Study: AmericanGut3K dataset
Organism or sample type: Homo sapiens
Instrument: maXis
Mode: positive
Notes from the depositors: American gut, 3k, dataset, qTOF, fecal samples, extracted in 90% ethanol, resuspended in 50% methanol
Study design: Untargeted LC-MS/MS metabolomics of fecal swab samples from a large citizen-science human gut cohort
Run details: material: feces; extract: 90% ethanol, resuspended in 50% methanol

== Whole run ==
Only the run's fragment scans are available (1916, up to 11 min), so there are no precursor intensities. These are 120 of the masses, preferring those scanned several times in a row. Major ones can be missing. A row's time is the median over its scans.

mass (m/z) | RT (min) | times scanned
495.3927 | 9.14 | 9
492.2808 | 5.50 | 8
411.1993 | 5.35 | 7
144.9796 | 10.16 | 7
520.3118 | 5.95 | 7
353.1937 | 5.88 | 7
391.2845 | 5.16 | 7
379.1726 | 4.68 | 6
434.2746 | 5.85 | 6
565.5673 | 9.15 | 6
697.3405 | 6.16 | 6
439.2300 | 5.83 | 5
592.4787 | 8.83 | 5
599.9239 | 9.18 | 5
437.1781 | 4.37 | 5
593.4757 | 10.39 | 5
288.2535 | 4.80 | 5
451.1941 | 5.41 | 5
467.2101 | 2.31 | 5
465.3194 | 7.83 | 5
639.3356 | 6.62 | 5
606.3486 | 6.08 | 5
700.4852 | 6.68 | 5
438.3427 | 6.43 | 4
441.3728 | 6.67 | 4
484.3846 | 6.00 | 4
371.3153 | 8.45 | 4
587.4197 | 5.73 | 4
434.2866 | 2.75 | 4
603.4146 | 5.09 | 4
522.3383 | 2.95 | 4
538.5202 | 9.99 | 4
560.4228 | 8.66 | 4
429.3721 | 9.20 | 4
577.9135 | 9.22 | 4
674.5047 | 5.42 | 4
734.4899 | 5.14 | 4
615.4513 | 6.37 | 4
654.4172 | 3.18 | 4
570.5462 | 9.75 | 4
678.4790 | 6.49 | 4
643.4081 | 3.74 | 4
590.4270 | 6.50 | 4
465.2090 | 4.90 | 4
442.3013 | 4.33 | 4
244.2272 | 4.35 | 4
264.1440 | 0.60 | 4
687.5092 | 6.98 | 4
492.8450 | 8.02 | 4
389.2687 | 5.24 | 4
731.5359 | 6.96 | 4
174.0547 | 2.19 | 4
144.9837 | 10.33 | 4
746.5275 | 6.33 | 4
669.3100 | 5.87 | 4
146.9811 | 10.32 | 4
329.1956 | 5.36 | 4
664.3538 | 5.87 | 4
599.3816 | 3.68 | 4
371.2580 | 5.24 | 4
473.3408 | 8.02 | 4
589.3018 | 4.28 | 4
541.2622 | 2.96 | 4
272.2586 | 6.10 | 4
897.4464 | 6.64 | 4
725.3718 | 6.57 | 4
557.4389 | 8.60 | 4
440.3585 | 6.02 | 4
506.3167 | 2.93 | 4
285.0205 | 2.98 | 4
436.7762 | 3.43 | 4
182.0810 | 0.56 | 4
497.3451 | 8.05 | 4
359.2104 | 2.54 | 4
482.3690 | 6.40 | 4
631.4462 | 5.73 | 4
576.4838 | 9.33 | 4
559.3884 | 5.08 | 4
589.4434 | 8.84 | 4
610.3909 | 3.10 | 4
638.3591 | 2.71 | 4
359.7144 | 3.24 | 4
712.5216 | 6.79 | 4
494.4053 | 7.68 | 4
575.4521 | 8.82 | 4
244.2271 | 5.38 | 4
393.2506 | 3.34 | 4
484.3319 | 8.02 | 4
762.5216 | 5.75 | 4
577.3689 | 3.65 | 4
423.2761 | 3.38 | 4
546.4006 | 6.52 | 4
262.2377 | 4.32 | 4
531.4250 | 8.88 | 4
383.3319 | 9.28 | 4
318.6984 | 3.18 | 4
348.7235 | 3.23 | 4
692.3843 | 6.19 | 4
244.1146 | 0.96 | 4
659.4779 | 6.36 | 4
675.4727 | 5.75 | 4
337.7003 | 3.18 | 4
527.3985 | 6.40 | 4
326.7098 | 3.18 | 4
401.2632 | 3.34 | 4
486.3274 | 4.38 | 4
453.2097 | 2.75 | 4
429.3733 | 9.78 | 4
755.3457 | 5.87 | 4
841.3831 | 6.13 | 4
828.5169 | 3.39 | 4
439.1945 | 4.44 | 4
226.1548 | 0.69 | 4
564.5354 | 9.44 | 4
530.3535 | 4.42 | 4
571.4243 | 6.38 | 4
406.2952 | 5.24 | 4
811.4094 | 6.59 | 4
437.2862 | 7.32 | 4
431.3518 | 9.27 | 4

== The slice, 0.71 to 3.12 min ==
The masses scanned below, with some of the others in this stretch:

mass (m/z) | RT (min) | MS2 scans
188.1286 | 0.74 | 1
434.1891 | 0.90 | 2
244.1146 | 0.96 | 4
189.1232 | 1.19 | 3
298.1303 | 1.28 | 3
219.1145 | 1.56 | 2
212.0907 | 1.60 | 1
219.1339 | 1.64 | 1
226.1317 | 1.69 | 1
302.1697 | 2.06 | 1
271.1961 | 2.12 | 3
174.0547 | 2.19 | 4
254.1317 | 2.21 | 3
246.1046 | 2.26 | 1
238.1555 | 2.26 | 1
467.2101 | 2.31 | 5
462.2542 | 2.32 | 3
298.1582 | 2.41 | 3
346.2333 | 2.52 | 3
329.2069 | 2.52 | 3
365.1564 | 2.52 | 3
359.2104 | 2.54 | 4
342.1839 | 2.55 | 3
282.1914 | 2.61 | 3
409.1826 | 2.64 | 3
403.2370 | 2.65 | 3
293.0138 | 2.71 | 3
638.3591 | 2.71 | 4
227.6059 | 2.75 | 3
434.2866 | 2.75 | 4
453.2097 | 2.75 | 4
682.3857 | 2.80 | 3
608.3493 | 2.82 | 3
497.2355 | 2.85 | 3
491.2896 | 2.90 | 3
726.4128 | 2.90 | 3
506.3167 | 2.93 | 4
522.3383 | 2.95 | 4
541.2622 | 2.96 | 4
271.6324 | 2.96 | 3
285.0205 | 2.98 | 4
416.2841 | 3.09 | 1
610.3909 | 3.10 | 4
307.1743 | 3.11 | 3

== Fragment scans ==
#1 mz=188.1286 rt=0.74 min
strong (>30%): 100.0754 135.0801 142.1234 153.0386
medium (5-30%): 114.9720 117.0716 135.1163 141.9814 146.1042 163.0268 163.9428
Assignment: C9H18NO3+; most likely C9H17NO3 as [M+H]+. No structure assigned.

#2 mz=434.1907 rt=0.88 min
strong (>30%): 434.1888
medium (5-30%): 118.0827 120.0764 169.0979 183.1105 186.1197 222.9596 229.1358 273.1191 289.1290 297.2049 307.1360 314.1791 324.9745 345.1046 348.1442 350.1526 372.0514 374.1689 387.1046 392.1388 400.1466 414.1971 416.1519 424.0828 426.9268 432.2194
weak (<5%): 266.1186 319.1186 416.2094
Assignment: Best ion formula, uncertain: C25H28N3O2S+. This scan alone may not settle the call.

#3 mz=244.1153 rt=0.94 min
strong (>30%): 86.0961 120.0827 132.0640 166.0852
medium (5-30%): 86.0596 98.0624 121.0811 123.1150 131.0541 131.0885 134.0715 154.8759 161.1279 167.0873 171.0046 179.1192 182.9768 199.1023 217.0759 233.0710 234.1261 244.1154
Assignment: Low-mass fragments fit 86.0961 C5H12N+, 86.0596 C4H8NO+. Often a marker: 86.0961 (leucine or isoleucine immonium); isomers are possible. No formula scored well. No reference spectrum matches.

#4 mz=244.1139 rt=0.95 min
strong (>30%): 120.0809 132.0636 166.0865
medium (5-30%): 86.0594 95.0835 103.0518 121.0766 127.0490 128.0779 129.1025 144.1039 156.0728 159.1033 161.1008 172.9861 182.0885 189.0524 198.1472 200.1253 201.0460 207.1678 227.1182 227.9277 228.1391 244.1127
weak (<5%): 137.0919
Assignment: Low-mass fragments fit 120.0809 C8H10N+, 86.0594 C4H8NO+. Often a marker: 120.0809 (phenylalanine immonium); isomers are possible. No formula scored well. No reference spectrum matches.

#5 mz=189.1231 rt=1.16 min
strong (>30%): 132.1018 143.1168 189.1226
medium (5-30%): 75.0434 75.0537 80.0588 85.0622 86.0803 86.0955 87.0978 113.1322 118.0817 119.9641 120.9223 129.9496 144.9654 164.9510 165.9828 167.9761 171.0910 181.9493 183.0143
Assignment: C8H17N2O3+; most likely C8H16N2O3 as [M+H]+. No structure assigned. Confidence 0.93. Likely class: Carboxylic acids and derivatives. This scan alone may not settle the call.
Chance of each structure for C8H16N2O3 [M+H]+: Gly-Ile, CCC(C)C(NC(=O)CN)C(=O)O: 0.15; other: 0.85
Peak formulas, by exact mass: 189.1226 C8H17N2O3+ (precursor); 143.1168 C7H15N2O+; 132.1018 C6H14NO2+; 86.0955 C5H12N+; 75.0434 C3H7O2+

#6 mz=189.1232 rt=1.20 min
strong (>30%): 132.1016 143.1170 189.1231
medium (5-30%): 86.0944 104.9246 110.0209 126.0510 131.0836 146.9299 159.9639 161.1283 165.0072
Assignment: [M+H]+ of C8H16N2O3; probably Gly-Leu, CC(C)CC(NC(=O)CN)C(=O)O or a near isomer. Confidence 0.76. Likely class: Carboxylic acids and derivatives. This scan alone may not settle the call.
Peak formulas, by exact mass: 189.1231 C8H17N2O3+ (precursor); 161.1283 C7H17N2O2+; 143.1170 C7H15N2O+; 132.1016 C6H14NO2+

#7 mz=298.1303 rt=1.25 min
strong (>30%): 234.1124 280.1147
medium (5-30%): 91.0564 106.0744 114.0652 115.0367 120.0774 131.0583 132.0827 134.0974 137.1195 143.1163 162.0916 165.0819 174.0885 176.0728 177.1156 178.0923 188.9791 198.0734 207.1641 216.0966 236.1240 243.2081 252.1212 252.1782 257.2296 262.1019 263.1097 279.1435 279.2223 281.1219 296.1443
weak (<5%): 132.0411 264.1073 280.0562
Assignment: Best ion formula, uncertain: C14H20NO6+. This scan alone may not settle the call. Some main peaks are unassigned, so the spectrum may be mixed.

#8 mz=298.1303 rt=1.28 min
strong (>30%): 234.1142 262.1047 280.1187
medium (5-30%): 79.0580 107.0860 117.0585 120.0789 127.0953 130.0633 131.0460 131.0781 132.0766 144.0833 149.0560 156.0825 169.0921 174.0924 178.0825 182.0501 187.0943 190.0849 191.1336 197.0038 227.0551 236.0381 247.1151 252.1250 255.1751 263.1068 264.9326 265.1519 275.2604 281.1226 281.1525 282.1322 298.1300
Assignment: Best ion formula, uncertain: C14H20NO6+. This scan alone may not settle the call.

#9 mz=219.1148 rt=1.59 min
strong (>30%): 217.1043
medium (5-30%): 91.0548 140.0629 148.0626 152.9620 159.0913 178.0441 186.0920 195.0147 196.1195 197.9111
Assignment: Low-mass fragments fit 91.0548 C7H7+. Often a marker: 91.0548 (benzyl or tropylium); isomers are possible. No formula scored well. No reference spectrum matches.

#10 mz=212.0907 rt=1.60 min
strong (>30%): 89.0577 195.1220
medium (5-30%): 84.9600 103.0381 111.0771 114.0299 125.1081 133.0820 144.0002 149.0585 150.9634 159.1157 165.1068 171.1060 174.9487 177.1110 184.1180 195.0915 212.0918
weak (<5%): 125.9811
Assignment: Low-mass fragments fit 103.0381 C4H7O3+. No formula scored well. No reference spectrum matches.

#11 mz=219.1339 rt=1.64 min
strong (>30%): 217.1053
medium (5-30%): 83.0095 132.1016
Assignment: Best ion formula, uncertain: C9H19N2O4+.

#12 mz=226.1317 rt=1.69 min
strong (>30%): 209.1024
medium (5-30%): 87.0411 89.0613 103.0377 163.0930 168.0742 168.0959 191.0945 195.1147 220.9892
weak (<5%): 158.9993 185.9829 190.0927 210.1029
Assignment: Losses from the precursor: H2O + NH3 to 191.0945. No formula scored well. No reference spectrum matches.

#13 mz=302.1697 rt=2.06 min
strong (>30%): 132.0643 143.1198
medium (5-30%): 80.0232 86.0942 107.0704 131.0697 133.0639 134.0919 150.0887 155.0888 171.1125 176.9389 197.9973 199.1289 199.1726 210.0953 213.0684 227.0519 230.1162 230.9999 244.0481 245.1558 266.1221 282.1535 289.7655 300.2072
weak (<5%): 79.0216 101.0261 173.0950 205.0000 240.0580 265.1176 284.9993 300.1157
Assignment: C13H24N3O5+; most likely C13H23N3O5 as [M+H]+. No structure assigned. Confidence 0.85. Likely class: Carboxylic acids and derivatives. This scan alone may not settle the call.
Chance of each structure for C13H23N3O5 [M+H]+: CC(C)CC(NC(=O)CN)C(=O)N1CC(O)CC1C(=O)O: 0.22; CCC(C)C(NC(=O)CN)C(=O)N1CC(O)CC1C(=O)O (in silico): 0.05; other: 0.73
Peak formulas, by exact mass: 171.1125 C8H15N2O2+; 134.0919 C4H12N3O2+; 133.0639 C9H9O+; 132.0643 C5H10NO3+; 131.0697 C6H11O3+; 107.0704 C4H11O3+; 80.0232 C3H2N3+

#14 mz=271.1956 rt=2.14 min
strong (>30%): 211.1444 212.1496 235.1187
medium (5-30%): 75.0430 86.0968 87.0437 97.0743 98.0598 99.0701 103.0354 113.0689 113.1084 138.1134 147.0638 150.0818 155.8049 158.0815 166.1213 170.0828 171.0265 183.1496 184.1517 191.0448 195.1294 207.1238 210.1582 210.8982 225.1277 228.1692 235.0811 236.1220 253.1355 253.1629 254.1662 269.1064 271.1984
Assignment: Low-mass fragments fit 86.0968 C5H12N+. No formula scored well. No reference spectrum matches.

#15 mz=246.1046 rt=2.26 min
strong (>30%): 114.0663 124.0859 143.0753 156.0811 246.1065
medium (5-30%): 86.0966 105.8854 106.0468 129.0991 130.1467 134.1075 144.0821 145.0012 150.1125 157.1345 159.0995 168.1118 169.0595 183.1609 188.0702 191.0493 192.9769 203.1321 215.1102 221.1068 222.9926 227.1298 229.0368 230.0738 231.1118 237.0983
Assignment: Low-mass fragments fit 156.0811 C11H10N+, 150.1125 C6H16NO3+. No formula scored well. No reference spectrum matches.

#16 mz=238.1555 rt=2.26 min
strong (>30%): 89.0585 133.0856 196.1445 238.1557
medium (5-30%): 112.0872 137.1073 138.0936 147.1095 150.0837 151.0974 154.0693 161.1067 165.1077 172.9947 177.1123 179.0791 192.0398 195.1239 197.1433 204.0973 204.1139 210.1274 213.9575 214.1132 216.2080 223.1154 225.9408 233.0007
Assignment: Losses from the precursor: C2H2O to 196.1445. Low-mass fragments fit 161.1067 C10H13N2+, 137.1073 C8H13N2+, 89.0585 C4H9O2+. Often a marker: 89.0585 (polyethylene glycol unit); isomers are possible. No formula scored well. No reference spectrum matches.

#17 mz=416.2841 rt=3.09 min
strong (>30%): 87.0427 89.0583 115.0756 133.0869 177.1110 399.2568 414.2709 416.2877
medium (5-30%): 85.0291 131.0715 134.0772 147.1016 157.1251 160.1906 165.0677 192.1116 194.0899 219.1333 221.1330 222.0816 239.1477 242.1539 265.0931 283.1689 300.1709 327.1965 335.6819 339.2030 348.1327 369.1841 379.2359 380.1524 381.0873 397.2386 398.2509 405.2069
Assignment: Best ion formula, uncertain: C18H42NO9+. This scan alone may not settle the call.

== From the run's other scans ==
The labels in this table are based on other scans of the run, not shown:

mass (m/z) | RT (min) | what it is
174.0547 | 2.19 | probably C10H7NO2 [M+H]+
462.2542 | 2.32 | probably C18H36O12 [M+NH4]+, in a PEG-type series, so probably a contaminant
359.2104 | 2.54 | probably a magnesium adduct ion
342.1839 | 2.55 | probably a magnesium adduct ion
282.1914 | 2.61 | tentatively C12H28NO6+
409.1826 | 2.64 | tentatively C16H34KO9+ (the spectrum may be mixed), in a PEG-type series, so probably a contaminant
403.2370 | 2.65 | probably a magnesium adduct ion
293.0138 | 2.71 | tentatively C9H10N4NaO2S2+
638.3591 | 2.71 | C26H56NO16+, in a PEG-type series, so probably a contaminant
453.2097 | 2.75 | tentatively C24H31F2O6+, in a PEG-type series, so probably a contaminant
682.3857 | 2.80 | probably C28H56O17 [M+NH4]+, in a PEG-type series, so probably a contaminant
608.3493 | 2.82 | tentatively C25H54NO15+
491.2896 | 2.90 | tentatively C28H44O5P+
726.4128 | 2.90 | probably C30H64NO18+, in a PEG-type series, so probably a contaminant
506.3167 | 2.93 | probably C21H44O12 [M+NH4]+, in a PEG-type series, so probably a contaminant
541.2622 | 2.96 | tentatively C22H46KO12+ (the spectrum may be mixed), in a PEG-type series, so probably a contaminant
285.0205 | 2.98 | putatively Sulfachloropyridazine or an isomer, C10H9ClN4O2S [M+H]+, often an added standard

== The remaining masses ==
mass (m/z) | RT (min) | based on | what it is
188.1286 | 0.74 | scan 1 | probably C9H17NO3 [M+H]+
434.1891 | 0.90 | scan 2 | tentatively C25H28N3O2S+
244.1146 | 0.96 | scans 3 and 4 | unknown
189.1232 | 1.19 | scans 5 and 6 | likely Gly-Leu or an isomer, C8H16N2O3 [M+H]+
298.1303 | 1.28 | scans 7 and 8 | tentatively C14H20NO6+ (the spectrum may be mixed)
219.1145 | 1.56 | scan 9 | unknown
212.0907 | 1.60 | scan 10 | unknown
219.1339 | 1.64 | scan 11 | tentatively C9H19N2O4+
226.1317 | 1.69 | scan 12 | unknown
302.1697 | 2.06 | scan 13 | probably C13H23N3O5 [M+H]+
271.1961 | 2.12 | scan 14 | unknown
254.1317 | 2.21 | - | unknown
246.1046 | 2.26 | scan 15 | unknown
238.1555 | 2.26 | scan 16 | unknown
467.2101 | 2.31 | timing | probably [M+Na]+ of the molecule that gives 462.2542 (C18H36O12), in a PEG-type series, so probably a contaminant
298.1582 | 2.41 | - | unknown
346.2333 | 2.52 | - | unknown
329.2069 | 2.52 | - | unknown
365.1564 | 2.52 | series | likely a PEG-type polymer or detergent, in a series with steps of C2H4O
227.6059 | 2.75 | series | likely a PEG-type polymer or detergent, in a series with steps of C2H4O
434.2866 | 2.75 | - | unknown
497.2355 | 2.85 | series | likely a PEG-type polymer or detergent, in a series with steps of C2H4O
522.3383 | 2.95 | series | likely a PEG-type polymer or detergent, in a series with steps of C2H4O
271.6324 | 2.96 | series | likely a PEG-type polymer or detergent, in a series with steps of C2H4O
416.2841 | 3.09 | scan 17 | tentatively C18H42NO9+
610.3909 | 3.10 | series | likely a PEG-type polymer or detergent, in a series with steps of C2H4O
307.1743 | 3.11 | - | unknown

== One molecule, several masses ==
- At 2.32 min, 2 masses probably come from one molecule, C18H36O12, in a PEG-type series, so probably a contaminant: 462.2542 [M+NH4]+ and 467.2101 [M+Na]+.